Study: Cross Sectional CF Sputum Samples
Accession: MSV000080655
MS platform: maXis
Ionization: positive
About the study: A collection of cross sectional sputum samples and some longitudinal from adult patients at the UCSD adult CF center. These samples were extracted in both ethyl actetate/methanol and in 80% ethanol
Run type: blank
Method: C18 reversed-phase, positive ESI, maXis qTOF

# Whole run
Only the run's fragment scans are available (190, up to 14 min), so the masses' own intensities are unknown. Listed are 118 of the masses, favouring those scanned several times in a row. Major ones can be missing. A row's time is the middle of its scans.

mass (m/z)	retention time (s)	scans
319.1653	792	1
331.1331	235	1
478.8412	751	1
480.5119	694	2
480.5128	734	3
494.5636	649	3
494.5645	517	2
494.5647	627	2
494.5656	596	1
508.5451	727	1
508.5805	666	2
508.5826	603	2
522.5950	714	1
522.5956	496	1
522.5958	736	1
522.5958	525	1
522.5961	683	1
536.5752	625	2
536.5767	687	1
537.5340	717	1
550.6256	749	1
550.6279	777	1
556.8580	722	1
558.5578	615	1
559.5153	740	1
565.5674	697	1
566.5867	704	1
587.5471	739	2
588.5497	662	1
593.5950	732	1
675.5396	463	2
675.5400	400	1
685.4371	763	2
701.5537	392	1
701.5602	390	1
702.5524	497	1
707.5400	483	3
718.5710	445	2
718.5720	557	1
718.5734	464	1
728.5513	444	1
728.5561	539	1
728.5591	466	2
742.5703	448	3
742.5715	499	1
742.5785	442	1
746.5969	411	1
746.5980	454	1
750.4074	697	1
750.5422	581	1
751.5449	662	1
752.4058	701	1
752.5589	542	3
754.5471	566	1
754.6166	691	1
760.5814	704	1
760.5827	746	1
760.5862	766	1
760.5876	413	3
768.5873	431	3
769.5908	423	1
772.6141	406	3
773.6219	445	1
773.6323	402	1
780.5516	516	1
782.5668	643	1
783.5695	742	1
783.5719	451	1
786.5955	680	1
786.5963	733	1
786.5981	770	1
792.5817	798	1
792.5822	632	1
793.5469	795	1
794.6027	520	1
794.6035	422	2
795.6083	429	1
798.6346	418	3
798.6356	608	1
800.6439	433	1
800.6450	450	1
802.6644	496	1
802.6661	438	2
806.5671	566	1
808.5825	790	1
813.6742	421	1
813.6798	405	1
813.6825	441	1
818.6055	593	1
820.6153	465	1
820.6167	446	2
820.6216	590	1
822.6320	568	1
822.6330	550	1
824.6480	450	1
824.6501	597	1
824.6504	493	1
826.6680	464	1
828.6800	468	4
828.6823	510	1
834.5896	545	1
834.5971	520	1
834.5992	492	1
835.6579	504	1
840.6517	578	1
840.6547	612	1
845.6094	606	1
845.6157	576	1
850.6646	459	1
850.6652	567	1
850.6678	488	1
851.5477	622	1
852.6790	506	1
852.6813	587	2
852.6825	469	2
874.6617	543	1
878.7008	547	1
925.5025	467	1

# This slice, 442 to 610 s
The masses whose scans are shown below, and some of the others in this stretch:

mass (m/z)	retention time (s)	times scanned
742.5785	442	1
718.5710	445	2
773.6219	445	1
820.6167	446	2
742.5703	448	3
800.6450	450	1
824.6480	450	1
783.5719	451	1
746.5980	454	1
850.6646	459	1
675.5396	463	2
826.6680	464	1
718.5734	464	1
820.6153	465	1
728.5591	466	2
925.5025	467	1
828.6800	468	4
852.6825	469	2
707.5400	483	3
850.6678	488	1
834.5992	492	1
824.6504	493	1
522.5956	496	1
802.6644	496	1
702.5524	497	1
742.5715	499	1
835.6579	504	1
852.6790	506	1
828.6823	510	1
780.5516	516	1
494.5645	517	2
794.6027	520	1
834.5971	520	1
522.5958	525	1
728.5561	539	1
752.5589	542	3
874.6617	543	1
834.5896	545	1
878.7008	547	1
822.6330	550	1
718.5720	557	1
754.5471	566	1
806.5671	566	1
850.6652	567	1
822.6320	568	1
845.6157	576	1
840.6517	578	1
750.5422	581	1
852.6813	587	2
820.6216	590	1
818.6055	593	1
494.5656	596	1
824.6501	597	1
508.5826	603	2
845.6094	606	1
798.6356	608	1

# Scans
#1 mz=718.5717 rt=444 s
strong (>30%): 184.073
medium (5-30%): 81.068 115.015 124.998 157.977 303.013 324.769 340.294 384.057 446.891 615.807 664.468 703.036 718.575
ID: [M+H]+ of PC O-32:1, C40H80NO7P (rule-based lipid annotation).
Peaks: 718.575 C40H81NO7P+ (precursor) | 157.977 C5H3O4P+• | 115.015 CH8O4P+

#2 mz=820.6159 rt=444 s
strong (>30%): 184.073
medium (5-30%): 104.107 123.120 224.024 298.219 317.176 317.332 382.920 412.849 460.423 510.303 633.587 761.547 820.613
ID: Tentative composition C46H88NNaO7P+. Another ion of the same compound would help confirm this. Estimated probability 0.71.
Peaks: 820.613 C46H88NNaO7P+ (precursor) | 761.547 C43H79NaO7P+ (C3H9N lost) | 633.587 C44H75NO+• | 317.176 C19H25O4+ | 104.107 C5H14NO+

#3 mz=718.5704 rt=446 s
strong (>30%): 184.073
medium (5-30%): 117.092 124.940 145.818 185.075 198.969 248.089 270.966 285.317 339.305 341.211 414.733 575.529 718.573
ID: ether phosphatidylcholine; PC O-32:1; C40H80NO7P; [M+H]+.
Peaks: 718.573 C40H81NO7P+ (precursor) | 341.211 C22H29O3+ | 339.305 C25H39+ | 285.317 C19H41O+ | 248.089 C6H19NO7P+

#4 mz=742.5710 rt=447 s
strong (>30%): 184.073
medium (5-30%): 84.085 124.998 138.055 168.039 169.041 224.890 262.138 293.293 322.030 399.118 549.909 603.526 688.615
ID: [M+H]+ of PC O-34:3, C42H80NO7P (rule-based lipid annotation). Only the total of carbons and double bonds is known.
Peaks: 138.055 C7H8NO2+

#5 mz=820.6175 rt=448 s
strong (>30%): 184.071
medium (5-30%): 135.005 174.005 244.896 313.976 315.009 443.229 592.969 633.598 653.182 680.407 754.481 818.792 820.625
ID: Tentative composition C46H88NNaO7P+. Estimated probability 0.78. Class: Glycerophospholipids. Another ion of the same compound would help confirm this.
Peaks: 820.625 C46H88NNaO7P+ (precursor) | 135.005 C5H4NaO3+

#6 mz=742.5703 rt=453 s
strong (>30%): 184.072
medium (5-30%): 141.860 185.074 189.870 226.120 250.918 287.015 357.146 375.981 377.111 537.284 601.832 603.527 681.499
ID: [M+H]+ of PC O-34:3, C42H80NO7P (rule-based lipid annotation).
Peaks: 226.120 C8H21NO4P+

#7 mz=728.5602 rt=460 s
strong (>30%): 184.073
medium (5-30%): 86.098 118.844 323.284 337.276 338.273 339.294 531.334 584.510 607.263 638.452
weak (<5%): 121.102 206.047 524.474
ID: Tentative composition C41H79NO7P+. Estimated probability 0.61. Class: Glycerophospholipids.
Peaks: 339.294 C24H37N+• | 121.102 C9H13+

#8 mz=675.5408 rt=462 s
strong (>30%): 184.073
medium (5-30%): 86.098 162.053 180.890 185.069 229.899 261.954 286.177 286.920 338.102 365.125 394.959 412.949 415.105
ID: Lipid: SM 32:1;O2 (C37H75N2O6P, [M+H]+).
Peaks: 286.177 C11H29NO5P+ | 185.069 C4H14N2O4P+

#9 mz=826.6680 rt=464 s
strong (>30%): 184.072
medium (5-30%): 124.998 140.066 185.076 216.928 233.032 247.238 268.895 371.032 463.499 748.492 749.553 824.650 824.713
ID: Lipid: PC O-40:3 (C48H92NO7P, [M+H]+). Only the total of carbons and double bonds is known.

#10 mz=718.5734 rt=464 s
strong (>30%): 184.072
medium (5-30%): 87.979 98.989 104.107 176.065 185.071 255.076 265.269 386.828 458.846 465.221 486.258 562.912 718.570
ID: Level 3: PC O-32:1 | C40H80NO7P | [M+H]+.
Peaks: 718.570 C40H81NO7P+ (precursor) | 255.076 C12H16O4P+ | 104.107 C5H14NO+

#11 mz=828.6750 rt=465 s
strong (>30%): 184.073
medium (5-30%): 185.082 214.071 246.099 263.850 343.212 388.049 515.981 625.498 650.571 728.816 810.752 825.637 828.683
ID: Tentatively the lipid PC O-40:3 (C48H92NO7P, [M+H]+). What was isolated is the M+2 isotope of that ion. Estimated probability 0.58.

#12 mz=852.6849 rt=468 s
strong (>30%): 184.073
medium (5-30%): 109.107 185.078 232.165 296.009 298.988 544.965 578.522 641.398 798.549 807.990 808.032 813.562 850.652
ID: Tentatively the lipid PC O-42:4 (C50H94NO7P, [M+H]+). Estimated probability 0.64.

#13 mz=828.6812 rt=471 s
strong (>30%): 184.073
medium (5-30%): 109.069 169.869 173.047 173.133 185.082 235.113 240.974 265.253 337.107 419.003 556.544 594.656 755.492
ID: [M+H]+ of PC O-40:2, C48H94NO7P (rule-based lipid annotation).
Peaks: 594.656 C40H84NO+ | 556.544 C38H70NO+ | 265.253 C18H33O+ | 235.113 C17H15O+ | 185.082 C9H13O4+ | 173.133 C13H17+ | 173.047 C10H7NO2+•

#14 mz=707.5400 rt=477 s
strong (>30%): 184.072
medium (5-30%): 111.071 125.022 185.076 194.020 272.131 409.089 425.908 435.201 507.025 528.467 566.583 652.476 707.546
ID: Tentative composition C38H77NO8P+. What was isolated is the M+1 isotope of that ion. Estimated probability 0.57.

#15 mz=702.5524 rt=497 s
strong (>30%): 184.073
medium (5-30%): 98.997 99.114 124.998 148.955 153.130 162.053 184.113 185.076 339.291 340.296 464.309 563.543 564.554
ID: Tentatively the lipid SM 33:3;O2 (C38H73N2O6P, [M+NH4]+). Estimated probability 0.57.
Peaks: 340.296 C19H38N3O2+ | 184.113 C13H14N+ | 124.998 C4HN2O3+

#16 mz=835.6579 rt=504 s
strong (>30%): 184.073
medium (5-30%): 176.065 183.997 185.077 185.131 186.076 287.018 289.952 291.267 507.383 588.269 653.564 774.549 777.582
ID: Not annotated.

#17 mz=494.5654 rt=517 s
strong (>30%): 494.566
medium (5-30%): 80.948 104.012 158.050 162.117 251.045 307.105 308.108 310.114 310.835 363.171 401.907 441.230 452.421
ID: Tentative composition C34H72N+.

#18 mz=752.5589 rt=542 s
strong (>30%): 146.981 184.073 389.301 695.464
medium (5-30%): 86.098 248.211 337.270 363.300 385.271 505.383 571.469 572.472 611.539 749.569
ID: Tentative composition C43H79NO7P+.

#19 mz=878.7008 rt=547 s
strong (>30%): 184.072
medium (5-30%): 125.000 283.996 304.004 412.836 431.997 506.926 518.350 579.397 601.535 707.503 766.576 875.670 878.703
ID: Lipid: PC O-44:5 (C52H96NO7P, [M+H]+).
Peaks: 878.703 C52H97NO7P+ (precursor) | 766.576 C44H81NO7P+ | 707.503 C41H72O7P+ | 125.000 C2H6O4P+

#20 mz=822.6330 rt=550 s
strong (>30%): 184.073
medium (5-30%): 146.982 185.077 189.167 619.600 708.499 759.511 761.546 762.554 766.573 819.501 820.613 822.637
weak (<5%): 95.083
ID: Likely the lipid PC O-40:5 (C48H88NO7P, [M+H]+). Estimated probability 0.87.
Peaks: 822.637 C48H89NO7P+ (precursor) | 766.573 C44H81NO7P+ (C4H8 lost) | 708.499 C40H71NO7P+ | 619.600 C41H79O3+

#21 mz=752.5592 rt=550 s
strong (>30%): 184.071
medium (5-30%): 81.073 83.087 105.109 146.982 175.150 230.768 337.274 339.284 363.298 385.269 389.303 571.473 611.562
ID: Tentative composition C43H79NO7P+. This scan alone may not settle the call.

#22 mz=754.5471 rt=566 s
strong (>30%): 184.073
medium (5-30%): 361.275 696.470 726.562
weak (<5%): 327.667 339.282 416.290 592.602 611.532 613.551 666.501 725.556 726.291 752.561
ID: Tentatively the lipid SM 36:6;O3 (C41H73N2O7P, [M+NH4]+). Estimated probability 0.57.
Peaks: 696.470 C37H67N3O7P+ (C4H10 lost)

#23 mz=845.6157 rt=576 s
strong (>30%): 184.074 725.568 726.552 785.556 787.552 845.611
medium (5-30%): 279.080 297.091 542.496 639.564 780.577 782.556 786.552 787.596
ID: Unassigned.

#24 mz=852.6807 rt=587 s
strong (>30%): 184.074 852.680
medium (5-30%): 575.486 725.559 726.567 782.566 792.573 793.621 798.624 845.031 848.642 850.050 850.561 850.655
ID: ether phosphatidylcholine; PC O-42:4; C50H94NO7P; [M+H]+.
Peaks: 852.680 C50H95NO7P+ (precursor) | 798.624 C50H87O5P+•

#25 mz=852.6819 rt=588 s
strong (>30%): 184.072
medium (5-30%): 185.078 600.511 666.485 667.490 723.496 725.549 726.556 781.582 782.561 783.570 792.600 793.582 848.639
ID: Likely the lipid PC O-42:4 (C50H94NO7P, [M+H]+). Estimated probability 0.74.
Peaks: 792.600 C47H85O7P+• | 726.556 C42H79O7P+• | 725.549 C42H78O7P+ | 667.490 C38H70NO6P+• | 666.485 C38H69NO6P+ | 600.511 C35H71NO4P+

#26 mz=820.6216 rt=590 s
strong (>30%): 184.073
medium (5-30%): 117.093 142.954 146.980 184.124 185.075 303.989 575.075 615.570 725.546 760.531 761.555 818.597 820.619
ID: Tentative composition C48H87NO7P+. Estimated probability 0.57.
Peaks: 820.619 C48H87NO7P+ (precursor) | 725.546 C42H78O7P+ (C6H9N lost) | 615.570 C41H75O3+ | 142.954 C4O4P+

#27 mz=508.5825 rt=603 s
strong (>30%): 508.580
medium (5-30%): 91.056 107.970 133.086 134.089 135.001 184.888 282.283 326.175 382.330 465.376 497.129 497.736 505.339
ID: Tentative composition C35H74N+. This scan alone may not settle the call.

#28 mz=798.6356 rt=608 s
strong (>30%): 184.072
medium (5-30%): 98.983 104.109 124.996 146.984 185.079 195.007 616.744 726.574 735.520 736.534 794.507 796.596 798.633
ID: Likely formula C46H88NO7P ([M+H]+, ion C46H89NO7P+). Estimated probability 0.81. Class: Glycerophospholipids.
Peaks: 798.633 C46H89NO7P+ (precursor) | 146.984 C4H4O4P+ | 98.983 H4O4P+

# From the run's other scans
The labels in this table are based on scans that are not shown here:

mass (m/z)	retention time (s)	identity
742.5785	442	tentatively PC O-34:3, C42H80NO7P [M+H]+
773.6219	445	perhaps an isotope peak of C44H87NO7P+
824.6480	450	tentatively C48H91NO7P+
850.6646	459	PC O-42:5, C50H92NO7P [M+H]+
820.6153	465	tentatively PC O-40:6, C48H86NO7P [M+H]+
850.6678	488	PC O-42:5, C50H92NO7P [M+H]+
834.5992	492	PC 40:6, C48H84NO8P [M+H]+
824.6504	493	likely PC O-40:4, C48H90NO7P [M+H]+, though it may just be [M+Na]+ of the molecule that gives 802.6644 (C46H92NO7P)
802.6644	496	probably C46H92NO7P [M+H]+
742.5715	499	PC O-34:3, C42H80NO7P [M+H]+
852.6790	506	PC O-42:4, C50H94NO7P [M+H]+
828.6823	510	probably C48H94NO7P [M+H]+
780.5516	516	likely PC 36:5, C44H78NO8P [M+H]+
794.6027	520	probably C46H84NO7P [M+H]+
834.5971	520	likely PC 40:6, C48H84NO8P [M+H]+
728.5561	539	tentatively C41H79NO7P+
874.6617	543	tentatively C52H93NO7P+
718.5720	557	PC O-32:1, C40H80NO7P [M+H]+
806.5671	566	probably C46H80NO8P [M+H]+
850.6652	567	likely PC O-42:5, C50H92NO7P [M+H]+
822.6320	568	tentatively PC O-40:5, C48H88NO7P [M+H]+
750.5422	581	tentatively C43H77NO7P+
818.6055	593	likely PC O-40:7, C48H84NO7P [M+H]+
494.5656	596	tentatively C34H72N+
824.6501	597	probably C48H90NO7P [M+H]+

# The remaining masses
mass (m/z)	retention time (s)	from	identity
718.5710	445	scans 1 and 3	PC O-32:1, C40H80NO7P [M+H]+
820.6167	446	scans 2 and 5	tentatively C46H88NNaO7P+
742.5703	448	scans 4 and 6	PC O-34:3, C42H80NO7P [M+H]+
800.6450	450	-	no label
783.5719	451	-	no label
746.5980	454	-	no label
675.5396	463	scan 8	SM 32:1;O2, C37H75N2O6P [M+H]+
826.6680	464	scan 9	PC O-40:3, C48H92NO7P [M+H]+
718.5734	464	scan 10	PC O-32:1, C40H80NO7P [M+H]+
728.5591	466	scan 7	tentatively C41H79NO7P+
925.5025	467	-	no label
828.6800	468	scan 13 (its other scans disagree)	PC O-40:2, C48H94NO7P [M+H]+
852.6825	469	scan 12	tentatively PC O-42:4, C50H94NO7P [M+H]+
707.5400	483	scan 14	perhaps an isotope peak of C38H77NO8P+
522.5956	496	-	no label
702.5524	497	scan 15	tentatively SM 33:3;O2, C38H73N2O6P [M+NH4]+
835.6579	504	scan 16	no label
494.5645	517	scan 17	tentatively C34H72N+
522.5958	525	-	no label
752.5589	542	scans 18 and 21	tentatively C43H79NO7P+
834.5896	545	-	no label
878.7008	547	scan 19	PC O-44:5, C52H96NO7P [M+H]+
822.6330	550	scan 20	likely PC O-40:5, C48H88NO7P [M+H]+
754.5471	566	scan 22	tentatively SM 36:6;O3, C41H73N2O7P [M+NH4]+
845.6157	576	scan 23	no label
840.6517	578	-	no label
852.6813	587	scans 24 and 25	PC O-42:4, C50H94NO7P [M+H]+
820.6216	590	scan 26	tentatively C48H87NO7P+
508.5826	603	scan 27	tentatively C35H74N+
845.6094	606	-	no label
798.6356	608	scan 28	probably C46H88NO7P [M+H]+